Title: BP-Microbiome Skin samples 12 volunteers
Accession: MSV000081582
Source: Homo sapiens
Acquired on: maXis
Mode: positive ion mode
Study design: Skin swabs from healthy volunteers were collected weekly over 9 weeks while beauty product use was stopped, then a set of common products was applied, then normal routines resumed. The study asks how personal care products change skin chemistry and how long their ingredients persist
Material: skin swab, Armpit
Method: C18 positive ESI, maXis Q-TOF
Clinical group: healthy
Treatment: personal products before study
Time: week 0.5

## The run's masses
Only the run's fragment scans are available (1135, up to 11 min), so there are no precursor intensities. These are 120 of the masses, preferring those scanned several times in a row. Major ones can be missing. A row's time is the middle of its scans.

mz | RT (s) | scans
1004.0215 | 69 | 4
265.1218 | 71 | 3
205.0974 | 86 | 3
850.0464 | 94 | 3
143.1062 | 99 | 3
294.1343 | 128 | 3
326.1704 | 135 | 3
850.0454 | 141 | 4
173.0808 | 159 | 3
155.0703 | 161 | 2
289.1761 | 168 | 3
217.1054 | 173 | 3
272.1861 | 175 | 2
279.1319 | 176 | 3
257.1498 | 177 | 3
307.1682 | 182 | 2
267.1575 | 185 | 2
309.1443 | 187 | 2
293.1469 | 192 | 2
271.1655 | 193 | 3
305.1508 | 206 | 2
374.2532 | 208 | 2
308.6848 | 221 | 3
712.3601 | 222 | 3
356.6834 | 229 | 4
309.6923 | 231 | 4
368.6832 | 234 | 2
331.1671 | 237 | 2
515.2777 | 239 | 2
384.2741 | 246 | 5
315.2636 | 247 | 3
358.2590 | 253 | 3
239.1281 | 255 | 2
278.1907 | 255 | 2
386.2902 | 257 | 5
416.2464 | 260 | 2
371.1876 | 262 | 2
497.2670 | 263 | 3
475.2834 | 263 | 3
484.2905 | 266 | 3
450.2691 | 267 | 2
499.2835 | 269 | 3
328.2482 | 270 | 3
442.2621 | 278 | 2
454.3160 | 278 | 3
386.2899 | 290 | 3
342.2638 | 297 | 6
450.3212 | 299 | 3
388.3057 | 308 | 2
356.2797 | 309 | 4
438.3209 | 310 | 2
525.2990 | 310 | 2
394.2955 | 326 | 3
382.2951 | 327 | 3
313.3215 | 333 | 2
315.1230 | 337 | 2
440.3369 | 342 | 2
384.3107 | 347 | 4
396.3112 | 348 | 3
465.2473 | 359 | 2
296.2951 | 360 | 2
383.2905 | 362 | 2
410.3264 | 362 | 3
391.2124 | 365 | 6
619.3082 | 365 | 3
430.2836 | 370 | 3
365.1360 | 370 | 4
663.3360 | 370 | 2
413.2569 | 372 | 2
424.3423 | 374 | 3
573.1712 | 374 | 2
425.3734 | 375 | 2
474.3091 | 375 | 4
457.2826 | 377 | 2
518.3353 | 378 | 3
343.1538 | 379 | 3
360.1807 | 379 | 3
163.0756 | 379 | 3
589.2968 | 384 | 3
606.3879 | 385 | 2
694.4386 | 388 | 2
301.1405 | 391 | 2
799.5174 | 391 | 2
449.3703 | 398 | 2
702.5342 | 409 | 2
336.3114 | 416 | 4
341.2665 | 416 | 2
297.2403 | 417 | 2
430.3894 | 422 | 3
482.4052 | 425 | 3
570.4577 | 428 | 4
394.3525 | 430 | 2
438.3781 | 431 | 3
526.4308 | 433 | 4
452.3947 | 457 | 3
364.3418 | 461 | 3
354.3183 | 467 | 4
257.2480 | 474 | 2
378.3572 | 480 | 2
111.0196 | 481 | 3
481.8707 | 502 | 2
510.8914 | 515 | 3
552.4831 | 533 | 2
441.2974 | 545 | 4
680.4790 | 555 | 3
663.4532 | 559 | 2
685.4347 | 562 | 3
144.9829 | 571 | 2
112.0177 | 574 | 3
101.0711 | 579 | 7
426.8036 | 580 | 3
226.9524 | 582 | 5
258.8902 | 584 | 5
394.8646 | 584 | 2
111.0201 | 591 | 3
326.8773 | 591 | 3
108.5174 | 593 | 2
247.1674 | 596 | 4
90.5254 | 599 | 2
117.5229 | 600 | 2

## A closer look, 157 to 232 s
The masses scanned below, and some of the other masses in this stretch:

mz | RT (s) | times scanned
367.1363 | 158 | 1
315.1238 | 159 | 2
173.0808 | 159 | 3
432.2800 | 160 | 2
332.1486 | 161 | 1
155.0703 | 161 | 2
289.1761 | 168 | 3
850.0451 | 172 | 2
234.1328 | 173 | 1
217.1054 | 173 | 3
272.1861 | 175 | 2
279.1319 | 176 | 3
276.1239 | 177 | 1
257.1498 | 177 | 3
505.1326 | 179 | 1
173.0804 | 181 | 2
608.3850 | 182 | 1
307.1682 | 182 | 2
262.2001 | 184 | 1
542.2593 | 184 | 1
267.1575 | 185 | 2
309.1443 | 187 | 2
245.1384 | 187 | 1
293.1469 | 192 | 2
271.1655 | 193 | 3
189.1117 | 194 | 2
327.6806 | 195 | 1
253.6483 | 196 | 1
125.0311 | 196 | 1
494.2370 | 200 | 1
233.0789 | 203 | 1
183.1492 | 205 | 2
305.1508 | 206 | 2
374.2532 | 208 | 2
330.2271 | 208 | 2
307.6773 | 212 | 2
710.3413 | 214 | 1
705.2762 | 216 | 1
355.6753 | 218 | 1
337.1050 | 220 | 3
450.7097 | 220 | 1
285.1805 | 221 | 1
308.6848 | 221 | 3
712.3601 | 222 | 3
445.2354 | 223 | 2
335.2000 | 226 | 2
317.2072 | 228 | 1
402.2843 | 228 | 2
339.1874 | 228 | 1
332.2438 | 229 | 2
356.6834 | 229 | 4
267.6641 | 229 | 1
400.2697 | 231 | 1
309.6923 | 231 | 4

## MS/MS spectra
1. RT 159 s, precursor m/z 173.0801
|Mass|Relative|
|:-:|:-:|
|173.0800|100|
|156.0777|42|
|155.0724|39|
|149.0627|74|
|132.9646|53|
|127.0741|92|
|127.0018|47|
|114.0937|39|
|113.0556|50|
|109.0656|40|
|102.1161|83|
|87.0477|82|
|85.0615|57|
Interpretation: Ion formula probably C8H13O4+. Some main peaks are unassigned, so the spectrum may be mixed.

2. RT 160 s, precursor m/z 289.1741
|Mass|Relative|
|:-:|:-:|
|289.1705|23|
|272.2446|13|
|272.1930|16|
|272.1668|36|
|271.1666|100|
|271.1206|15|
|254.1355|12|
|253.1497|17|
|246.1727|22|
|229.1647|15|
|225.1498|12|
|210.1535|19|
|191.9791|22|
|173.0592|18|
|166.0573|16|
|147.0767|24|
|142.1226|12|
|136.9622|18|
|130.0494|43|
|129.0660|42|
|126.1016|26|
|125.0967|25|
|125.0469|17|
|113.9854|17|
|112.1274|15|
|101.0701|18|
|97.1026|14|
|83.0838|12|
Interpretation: Ion formula probably C13H25N2O5+. A better scan would help confirm this.

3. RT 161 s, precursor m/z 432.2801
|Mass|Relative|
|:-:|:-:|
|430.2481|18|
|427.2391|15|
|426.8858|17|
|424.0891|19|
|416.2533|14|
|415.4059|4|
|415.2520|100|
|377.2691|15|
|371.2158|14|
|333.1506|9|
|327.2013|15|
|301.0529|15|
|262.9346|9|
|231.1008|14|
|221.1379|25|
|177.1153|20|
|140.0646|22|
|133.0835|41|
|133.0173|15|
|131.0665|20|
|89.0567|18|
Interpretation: Ion formula probably C18H42NO10+. Another ion of the same compound would help confirm this.

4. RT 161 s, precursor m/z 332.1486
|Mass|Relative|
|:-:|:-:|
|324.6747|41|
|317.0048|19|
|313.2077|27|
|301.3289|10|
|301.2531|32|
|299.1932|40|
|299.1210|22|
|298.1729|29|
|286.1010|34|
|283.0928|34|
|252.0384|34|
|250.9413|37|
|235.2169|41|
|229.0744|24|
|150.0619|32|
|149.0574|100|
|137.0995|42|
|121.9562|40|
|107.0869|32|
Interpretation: Ion formula probably C18H22NO5+. A better scan would help confirm this. Some main peaks are unassigned, so the spectrum may be mixed.

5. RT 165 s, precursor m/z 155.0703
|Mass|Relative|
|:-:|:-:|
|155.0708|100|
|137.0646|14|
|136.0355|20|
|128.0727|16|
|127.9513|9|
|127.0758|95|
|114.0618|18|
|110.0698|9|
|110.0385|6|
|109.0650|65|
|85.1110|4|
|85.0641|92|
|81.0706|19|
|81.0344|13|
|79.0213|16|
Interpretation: The ion is C8H11O3+. Confidence 1.00.
Annotated peaks:
- 81.0344: C5H5O+
- 81.0706: C6H9+
- 85.0641: C5H9O+
- 109.0650: C7H9O+
- 127.0758: C7H11O2+
- 155.0708: C8H11O3+ precursor

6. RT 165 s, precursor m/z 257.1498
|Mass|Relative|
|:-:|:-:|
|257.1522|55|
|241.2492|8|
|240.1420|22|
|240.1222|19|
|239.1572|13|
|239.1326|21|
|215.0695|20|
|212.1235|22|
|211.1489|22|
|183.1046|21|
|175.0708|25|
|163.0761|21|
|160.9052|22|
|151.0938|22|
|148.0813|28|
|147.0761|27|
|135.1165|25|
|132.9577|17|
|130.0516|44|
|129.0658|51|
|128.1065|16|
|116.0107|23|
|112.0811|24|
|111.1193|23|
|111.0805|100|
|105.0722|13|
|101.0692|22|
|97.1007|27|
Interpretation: Mass differences fit NH3 to 240.1222, C5H7NO3 to 128.1065. Small ions: 135.1165 C10H15+, 97.1007 C7H13+.

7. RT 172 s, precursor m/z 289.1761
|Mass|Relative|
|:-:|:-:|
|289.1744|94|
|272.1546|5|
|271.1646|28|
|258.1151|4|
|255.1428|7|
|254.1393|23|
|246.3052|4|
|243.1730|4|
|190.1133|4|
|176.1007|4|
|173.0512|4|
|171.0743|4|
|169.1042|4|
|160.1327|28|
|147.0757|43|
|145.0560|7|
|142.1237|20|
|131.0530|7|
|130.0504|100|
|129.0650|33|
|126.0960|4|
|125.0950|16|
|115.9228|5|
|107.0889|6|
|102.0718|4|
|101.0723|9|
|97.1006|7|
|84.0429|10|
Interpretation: Likely formula C13H24N2O5 ([M+H]+, ion C13H25N2O5+). Confidence 0.96.
Annotated peaks:
- 84.0429: C4H6NO+
- 97.1006: C7H13+
- 101.0723: C4H9N2O+
- 125.0950: C8H13O+
- 129.0650: C5H9N2O2+
- 130.0504: C5H8NO3+
- 142.1237: C8H16NO+
- 147.0757: C5H11N2O3+
- 160.1327: C8H18NO2+
- 254.1393: C13H20NO4+
- 271.1646: C13H23N2O4+
- 289.1744: C13H25N2O5+ precursor
Chance of each structure for C13H24N2O5 [M+H]+:
- 5-amino-2-(3-hydroxyoctanoylamino)-5-oxopentanoic acid, CCCCCC(O)CC(=O)NC(CCC(N)=O)C(=O)O (in silico): 20%
- something else: 80%

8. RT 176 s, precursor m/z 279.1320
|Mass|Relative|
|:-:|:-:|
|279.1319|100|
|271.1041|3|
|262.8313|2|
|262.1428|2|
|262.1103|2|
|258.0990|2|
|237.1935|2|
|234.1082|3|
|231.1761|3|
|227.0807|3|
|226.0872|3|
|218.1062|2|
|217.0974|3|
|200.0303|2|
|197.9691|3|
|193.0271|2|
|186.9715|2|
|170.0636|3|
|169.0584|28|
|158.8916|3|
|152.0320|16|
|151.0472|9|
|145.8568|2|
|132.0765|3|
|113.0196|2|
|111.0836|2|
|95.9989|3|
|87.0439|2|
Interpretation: Likely formula C12H20N2O4 ([M+Na]+, ion C12H20N2NaO4+). Confidence 0.92. Likely class: Carboxylic acids and derivatives. Another ion of the same compound would help confirm this.
Annotated peaks:
- 87.0439: C4H7O2+
- 113.0196: C3H6NaO3+
- 151.0472: C5H8N2NaO2+
- 152.0320: C5H7NNaO3+
- 169.0584: C5H10N2NaO3+
- 234.1082: C11H17NNaO3+
- 279.1319: C12H20N2NaO4+ precursor

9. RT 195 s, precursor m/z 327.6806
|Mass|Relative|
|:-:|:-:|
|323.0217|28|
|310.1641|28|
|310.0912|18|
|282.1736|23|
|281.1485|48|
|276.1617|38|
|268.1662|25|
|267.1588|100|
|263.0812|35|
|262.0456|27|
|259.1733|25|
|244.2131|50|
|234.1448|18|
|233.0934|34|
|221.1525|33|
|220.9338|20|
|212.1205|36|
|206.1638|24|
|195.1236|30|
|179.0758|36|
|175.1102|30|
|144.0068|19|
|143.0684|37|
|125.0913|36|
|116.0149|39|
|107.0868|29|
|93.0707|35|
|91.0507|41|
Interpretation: Small ions: 107.0868 C8H11+, 93.0707 C7H9+.

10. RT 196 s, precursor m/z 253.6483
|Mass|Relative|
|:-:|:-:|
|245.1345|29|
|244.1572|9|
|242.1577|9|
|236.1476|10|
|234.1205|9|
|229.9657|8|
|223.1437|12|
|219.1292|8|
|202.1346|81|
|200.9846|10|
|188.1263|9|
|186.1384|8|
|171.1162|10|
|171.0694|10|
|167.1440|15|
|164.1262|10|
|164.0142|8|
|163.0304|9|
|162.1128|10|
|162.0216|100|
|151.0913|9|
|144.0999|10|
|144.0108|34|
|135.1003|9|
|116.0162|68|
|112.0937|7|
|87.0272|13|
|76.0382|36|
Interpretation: Not annotated.

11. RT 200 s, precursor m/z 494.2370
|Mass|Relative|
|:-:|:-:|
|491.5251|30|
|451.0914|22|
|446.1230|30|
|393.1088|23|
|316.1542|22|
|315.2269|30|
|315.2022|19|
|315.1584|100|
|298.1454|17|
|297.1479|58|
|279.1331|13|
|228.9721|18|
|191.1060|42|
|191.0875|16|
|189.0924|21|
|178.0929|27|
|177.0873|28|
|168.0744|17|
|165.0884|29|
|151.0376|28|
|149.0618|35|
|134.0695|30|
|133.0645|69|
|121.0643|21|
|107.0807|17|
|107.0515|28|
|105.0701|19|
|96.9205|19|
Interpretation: The ion is C25H36NO9+. Confidence 0.94.
Annotated peaks:
- 105.0701: C8H9+
- 121.0643: C8H9O+
- 133.0645: C9H9O+
- 151.0376: C8H7O3+
- 189.0924: C12H13O2+
- 191.1060: C12H15O2+
- 297.1479: C19H21O3+
- 298.1454: C18H20NO3+
- 315.1584: C19H23O4+
- 316.1542: C18H22NO4+

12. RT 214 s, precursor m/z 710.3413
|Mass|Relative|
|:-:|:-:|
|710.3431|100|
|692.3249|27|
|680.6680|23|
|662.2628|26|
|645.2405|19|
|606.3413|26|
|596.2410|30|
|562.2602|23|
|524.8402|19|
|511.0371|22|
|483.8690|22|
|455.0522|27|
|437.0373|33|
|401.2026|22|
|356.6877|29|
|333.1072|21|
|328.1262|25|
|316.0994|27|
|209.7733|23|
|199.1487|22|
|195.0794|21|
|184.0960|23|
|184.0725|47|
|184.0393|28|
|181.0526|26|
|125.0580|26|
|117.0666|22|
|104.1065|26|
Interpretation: Small ions: 104.1065 C5H14NO+.

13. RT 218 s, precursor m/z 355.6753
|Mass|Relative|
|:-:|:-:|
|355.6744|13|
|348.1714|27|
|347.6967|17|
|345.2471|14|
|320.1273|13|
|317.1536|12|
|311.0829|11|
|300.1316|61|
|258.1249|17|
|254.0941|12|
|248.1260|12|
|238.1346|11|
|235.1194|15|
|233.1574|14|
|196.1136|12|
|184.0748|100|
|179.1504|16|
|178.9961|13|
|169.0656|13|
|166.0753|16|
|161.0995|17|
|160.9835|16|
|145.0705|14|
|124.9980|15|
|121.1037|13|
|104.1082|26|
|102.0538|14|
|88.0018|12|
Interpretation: Small ions: 104.1082 C5H14NO+, 102.0538 C4H8NO2+.

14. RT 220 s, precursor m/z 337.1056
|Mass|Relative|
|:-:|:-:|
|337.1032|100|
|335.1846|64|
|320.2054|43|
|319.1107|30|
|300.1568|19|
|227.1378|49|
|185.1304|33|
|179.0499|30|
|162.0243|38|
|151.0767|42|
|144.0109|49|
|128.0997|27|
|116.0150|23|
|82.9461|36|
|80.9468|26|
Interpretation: Ion formula probably C18H18NaO5+. Another ion of the same compound would help confirm this. Some main peaks are unassigned, so the spectrum may be mixed.

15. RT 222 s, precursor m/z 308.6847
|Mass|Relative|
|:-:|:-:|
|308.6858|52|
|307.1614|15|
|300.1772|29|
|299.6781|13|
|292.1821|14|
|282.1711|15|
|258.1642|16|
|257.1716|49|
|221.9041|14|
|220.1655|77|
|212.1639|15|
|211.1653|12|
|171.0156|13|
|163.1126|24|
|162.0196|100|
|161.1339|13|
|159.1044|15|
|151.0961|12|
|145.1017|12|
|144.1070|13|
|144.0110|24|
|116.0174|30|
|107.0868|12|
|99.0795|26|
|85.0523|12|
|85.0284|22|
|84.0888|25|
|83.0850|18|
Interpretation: Small ions: 107.0868 C8H11+, 85.0284 C4H5O2+, 83.0850 C6H11+.

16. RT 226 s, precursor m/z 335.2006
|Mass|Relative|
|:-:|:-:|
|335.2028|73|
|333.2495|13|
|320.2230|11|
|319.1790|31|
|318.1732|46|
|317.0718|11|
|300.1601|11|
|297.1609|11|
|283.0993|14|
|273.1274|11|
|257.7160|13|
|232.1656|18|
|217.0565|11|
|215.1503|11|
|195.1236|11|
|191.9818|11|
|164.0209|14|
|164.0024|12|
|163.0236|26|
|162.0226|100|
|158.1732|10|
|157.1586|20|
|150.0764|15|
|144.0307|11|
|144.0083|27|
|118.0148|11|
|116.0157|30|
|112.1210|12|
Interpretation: Candidate ion formulas, none certain: C15H31N2O4S+ 0.57. Top candidate: [M+H]+ of C15H30N2O4S. If C15H31N2O4S+: assigned product ions: 318.1732 C15H28NO4S+, 300.1601 C15H26NO3S+, 273.1274 C12H21N2O3S+, 164.0024 C4H6NO4S+, 162.0226 C5H8NO3S+, 157.1586 C10H21O+, 150.0764 C5H12NO4+, 118.0148 C3H4NO4+, 116.0157 C4H6NOS+. Mass differences fit NH3 to 318.1732.

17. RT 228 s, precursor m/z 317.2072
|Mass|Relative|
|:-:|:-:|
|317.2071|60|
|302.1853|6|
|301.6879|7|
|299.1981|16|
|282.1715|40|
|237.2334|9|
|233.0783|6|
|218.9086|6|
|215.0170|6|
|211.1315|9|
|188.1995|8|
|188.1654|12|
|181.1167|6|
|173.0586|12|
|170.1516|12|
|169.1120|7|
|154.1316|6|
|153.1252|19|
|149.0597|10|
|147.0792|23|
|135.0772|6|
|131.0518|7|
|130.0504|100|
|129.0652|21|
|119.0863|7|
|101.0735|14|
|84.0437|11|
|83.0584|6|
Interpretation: Likely formula C15H28N2O5 ([M+H]+, ion C15H29N2O5+). Confidence 0.92. Likely class: Carboxylic acids and derivatives.
Annotated peaks:
- 84.0437: C4H6NO+
- 119.0863: C9H11+
- 129.0652: C5H9N2O2+
- 130.0504: C5H8NO3+
- 135.0772: C4H11N2O3+
- 147.0792: C10H11O+
- 149.0597: C9H9O2+
- 173.0586: C11H9O2+
- 181.1167: C6H17N2O4+
- 188.1654: C10H22NO2+
- 188.1995: C11H26NO+
- 211.1315: C12H19O3+
- 282.1715: C15H24NO4+
- 299.1981: C15H27N2O4+
- 317.2071: C15H29N2O5+ precursor
Chance of each structure for C15H28N2O5 [M+H]+:
- 3-hydroxydecanoyl glutamine, CCCCCCCC(O)CC(=O)NC(CCC(N)=O)C(=O)O (in silico): 9%
- NC(=O)CCC(NC(=O)CCCCCCCCCO)C(=O)O (in silico): 4%
- something else: 87%

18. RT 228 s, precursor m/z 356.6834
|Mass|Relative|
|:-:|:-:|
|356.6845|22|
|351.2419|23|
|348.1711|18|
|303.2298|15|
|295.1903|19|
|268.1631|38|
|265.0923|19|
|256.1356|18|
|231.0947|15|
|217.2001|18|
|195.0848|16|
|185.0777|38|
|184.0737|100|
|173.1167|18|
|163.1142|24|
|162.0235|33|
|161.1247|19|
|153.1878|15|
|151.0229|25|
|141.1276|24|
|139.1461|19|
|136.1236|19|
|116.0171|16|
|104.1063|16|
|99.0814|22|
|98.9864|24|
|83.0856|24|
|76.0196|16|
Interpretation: Small ions: 104.1063 C5H14NO+, 99.0814 C6H11O+, 83.0856 C6H11+.

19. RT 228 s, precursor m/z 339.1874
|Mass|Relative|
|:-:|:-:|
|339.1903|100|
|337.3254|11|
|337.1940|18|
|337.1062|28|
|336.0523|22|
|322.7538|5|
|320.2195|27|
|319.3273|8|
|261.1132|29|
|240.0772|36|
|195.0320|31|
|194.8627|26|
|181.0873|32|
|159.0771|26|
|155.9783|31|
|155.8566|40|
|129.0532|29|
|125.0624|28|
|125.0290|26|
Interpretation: Elutes with scan 17, and together they fit one molecule, C15H28N2O5, as [M+H]+ there and [M+Na]+ here. So this ion is probably C15H28N2NaO5+.

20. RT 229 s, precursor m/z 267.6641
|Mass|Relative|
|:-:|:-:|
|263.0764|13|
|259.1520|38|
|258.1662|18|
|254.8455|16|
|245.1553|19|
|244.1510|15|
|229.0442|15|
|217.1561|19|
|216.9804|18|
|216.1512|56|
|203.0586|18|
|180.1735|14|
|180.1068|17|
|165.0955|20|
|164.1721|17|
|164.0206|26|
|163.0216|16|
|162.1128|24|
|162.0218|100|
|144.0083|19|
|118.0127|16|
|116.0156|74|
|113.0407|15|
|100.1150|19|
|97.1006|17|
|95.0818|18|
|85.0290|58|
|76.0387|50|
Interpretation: No confident match or formula.

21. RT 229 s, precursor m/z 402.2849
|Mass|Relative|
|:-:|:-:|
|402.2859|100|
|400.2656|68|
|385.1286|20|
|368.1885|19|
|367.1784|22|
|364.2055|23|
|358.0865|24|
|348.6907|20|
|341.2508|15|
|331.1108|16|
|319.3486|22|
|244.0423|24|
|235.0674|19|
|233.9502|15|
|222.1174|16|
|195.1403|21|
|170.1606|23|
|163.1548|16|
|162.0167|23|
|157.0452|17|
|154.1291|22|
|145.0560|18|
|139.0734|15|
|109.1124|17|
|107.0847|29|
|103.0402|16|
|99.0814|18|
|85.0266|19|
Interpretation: Small ions: 163.1548 C6H19N4O+, 99.0814 C6H11O+.

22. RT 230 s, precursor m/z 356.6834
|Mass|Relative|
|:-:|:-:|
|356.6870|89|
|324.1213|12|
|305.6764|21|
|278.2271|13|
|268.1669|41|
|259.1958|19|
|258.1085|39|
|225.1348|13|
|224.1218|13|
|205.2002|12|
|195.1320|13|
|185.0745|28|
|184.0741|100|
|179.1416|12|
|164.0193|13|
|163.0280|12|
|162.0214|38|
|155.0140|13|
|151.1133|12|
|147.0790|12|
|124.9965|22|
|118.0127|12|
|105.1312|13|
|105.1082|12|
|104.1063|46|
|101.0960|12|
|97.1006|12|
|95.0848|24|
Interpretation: Small ions: 104.1063 C5H14NO+, 97.1006 C7H13+.

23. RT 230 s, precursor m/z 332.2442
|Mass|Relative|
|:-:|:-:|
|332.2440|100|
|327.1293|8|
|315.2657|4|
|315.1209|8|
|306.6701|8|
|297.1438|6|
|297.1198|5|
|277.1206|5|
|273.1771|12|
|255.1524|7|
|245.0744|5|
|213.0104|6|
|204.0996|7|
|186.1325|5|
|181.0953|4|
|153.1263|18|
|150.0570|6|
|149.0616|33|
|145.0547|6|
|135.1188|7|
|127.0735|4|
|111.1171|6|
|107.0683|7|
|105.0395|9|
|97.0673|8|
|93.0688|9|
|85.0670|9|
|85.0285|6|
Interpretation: Small ions: 111.1171 C8H15+, 85.0285 C4H5O2+.

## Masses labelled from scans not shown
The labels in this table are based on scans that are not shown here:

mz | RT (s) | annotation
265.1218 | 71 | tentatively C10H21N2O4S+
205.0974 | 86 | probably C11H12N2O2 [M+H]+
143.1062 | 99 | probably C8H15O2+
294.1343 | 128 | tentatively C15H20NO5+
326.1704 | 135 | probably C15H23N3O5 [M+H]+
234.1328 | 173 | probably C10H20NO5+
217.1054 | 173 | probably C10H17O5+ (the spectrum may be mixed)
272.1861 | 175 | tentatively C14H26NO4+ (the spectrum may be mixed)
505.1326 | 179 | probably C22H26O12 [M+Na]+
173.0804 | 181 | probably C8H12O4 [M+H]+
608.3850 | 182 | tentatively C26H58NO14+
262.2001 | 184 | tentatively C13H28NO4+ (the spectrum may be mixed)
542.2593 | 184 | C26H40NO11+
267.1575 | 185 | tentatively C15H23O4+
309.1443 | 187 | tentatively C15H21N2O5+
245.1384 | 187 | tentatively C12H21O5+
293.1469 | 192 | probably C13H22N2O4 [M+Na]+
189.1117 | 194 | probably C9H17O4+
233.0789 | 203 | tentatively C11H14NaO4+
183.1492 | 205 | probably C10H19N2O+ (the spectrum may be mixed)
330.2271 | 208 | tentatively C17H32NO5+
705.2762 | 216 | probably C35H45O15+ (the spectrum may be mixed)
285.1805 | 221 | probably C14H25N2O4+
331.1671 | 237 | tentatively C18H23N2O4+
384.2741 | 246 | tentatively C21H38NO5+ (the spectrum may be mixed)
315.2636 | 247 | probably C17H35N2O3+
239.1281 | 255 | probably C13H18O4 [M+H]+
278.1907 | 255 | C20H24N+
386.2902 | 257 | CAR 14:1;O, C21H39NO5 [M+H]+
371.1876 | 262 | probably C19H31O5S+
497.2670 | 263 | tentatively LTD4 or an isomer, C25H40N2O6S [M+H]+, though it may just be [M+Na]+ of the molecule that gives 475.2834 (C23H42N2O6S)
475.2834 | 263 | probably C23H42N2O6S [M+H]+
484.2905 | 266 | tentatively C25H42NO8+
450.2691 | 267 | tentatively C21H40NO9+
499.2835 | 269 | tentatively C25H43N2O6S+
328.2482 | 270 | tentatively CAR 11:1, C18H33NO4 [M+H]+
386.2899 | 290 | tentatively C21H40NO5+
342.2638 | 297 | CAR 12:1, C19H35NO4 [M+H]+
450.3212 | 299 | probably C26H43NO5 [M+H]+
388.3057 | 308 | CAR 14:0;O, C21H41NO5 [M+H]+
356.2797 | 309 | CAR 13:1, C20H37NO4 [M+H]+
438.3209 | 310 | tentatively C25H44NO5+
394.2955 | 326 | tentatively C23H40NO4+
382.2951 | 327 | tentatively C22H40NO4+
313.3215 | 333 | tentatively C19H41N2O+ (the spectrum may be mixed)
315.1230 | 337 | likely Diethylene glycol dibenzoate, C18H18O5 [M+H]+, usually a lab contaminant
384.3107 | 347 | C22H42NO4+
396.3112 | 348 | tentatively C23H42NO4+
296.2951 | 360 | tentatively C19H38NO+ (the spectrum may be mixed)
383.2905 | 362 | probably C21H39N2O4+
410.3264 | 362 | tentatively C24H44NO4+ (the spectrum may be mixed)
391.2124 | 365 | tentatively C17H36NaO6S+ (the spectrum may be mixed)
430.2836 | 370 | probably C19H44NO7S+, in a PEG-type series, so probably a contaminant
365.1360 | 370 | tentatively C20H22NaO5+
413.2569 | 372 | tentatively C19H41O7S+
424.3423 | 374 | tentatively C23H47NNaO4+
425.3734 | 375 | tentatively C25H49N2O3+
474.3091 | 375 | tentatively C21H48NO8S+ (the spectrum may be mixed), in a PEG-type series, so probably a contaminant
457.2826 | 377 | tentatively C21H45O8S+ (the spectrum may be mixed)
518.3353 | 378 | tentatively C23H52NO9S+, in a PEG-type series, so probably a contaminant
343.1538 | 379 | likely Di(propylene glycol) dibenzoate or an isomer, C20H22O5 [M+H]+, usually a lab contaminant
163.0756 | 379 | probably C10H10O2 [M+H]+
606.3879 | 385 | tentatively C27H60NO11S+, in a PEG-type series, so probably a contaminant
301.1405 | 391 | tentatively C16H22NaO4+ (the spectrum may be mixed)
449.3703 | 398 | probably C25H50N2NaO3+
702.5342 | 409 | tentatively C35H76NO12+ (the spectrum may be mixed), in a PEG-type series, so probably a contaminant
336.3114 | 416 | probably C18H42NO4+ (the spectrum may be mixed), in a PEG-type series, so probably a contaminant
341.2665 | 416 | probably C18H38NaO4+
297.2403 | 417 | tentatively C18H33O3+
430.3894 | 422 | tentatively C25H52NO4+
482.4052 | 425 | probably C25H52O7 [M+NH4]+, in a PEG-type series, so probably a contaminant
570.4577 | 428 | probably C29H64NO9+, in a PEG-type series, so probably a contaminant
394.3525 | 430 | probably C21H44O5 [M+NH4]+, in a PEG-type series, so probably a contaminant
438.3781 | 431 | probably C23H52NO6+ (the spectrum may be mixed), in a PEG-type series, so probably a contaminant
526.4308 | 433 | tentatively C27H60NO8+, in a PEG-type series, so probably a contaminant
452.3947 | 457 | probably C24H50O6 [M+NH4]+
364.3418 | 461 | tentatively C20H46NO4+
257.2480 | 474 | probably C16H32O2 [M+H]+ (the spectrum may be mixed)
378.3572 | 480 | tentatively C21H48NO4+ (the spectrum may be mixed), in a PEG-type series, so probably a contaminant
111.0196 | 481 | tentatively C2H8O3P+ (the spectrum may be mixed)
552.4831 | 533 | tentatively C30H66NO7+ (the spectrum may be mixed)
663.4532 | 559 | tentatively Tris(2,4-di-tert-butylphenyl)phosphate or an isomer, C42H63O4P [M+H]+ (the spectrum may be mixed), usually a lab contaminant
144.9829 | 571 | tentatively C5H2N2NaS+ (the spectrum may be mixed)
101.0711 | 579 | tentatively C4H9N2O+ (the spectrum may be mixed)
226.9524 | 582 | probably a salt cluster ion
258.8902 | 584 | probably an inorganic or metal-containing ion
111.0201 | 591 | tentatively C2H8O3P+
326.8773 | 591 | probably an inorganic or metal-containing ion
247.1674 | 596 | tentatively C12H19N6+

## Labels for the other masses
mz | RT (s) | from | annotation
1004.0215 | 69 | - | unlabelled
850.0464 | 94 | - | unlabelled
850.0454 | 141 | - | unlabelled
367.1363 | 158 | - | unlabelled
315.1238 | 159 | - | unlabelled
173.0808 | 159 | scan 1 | tentatively C8H13O4+ (the spectrum may be mixed)
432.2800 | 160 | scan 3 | tentatively C18H42NO10+
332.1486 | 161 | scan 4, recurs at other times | tentatively C18H22NO5+ (the spectrum may be mixed) (perhaps background, or a peak's tail)
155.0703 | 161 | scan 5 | C8H11O3+
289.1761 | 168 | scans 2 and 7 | probably C13H24N2O5 [M+H]+
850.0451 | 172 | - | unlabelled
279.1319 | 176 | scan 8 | probably C12H20N2O4 [M+Na]+
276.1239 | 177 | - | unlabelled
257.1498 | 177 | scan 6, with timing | probably [M+H]+ of the molecule that gives 279.1319 (C12H20N2O4)
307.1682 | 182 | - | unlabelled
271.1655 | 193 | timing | probably [M+H]+ of the molecule that gives 293.1469 (C13H22N2O4)
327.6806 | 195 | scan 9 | unlabelled
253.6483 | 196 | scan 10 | unlabelled
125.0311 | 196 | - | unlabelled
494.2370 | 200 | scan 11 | C25H36NO9+
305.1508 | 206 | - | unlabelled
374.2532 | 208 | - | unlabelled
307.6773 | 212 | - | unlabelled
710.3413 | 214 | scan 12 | unlabelled
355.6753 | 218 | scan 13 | unlabelled
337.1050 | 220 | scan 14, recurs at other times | tentatively C18H18NaO5+ (the spectrum may be mixed) (perhaps background, or a peak's tail)
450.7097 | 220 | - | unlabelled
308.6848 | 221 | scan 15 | unlabelled
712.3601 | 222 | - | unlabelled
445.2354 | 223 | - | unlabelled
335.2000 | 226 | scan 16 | unlabelled
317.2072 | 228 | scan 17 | probably C15H28N2O5 [M+H]+
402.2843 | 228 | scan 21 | unlabelled
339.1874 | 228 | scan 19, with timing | probably [M+Na]+ of the molecule that gives 317.2072 (C15H28N2O5)
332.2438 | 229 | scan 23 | unlabelled
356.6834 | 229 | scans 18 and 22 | unlabelled
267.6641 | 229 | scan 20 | unlabelled
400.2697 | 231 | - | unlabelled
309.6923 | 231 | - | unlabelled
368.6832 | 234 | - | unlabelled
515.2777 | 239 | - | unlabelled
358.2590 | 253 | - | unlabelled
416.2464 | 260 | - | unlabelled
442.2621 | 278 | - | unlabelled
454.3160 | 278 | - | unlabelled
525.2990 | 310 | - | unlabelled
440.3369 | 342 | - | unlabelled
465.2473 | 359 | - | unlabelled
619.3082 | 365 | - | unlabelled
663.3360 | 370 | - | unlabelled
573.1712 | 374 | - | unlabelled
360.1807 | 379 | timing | probably [M+NH4]+ of the molecule that gives 343.1538 (likely Di(propylene glycol) dibenzoate or an isomer), usually a lab contaminant
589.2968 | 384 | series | probably a PEG-type polymer or detergent, in a series with steps of C2H4O
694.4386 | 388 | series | probably a PEG-type polymer or detergent, in a series with steps of C2H4O
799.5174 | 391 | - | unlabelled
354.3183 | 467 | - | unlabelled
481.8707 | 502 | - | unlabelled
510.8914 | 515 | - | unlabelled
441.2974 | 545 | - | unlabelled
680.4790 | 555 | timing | probably [M+NH4]+ of the molecule that gives 663.4532 (tentatively Tris(2,4-di-tert-butylphenyl)phosphate or an isomer), usually a lab contaminant
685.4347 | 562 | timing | probably [M+Na]+ of the molecule that gives 663.4532 (tentatively Tris(2,4-di-tert-butylphenyl)phosphate or an isomer), usually a lab contaminant
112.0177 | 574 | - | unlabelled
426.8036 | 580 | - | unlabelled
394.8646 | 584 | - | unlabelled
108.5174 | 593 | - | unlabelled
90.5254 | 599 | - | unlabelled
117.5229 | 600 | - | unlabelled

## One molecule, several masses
- At 176 s, 2 masses probably come from one molecule, C12H20N2O4: 279.1319 [M+Na]+ and 257.1498 [M+H]+.
- At 192 s, 2 masses probably come from one molecule, C13H22N2O4: 293.1469 [M+Na]+ and 271.1655 [M+H]+.
- At 228 s, 2 masses probably come from one molecule, C15H28N2O5: 317.2072 [M+H]+ and 339.1874 [M+Na]+.
- At 379 s, 2 masses probably come from one molecule, likely Di(propylene glycol) dibenzoate or an isomer (C20H22O5), usually a lab contaminant: 343.1538 [M+H]+ and 360.1807 [M+NH4]+.
- At 559 s, 3 masses probably come from one molecule, tentatively Tris(2,4-di-tert-butylphenyl)phosphate or an isomer (C42H63O4P), usually a lab contaminant: 663.4532 [M+H]+, 685.4347 [M+Na]+ and 680.4790 [M+NH4]+.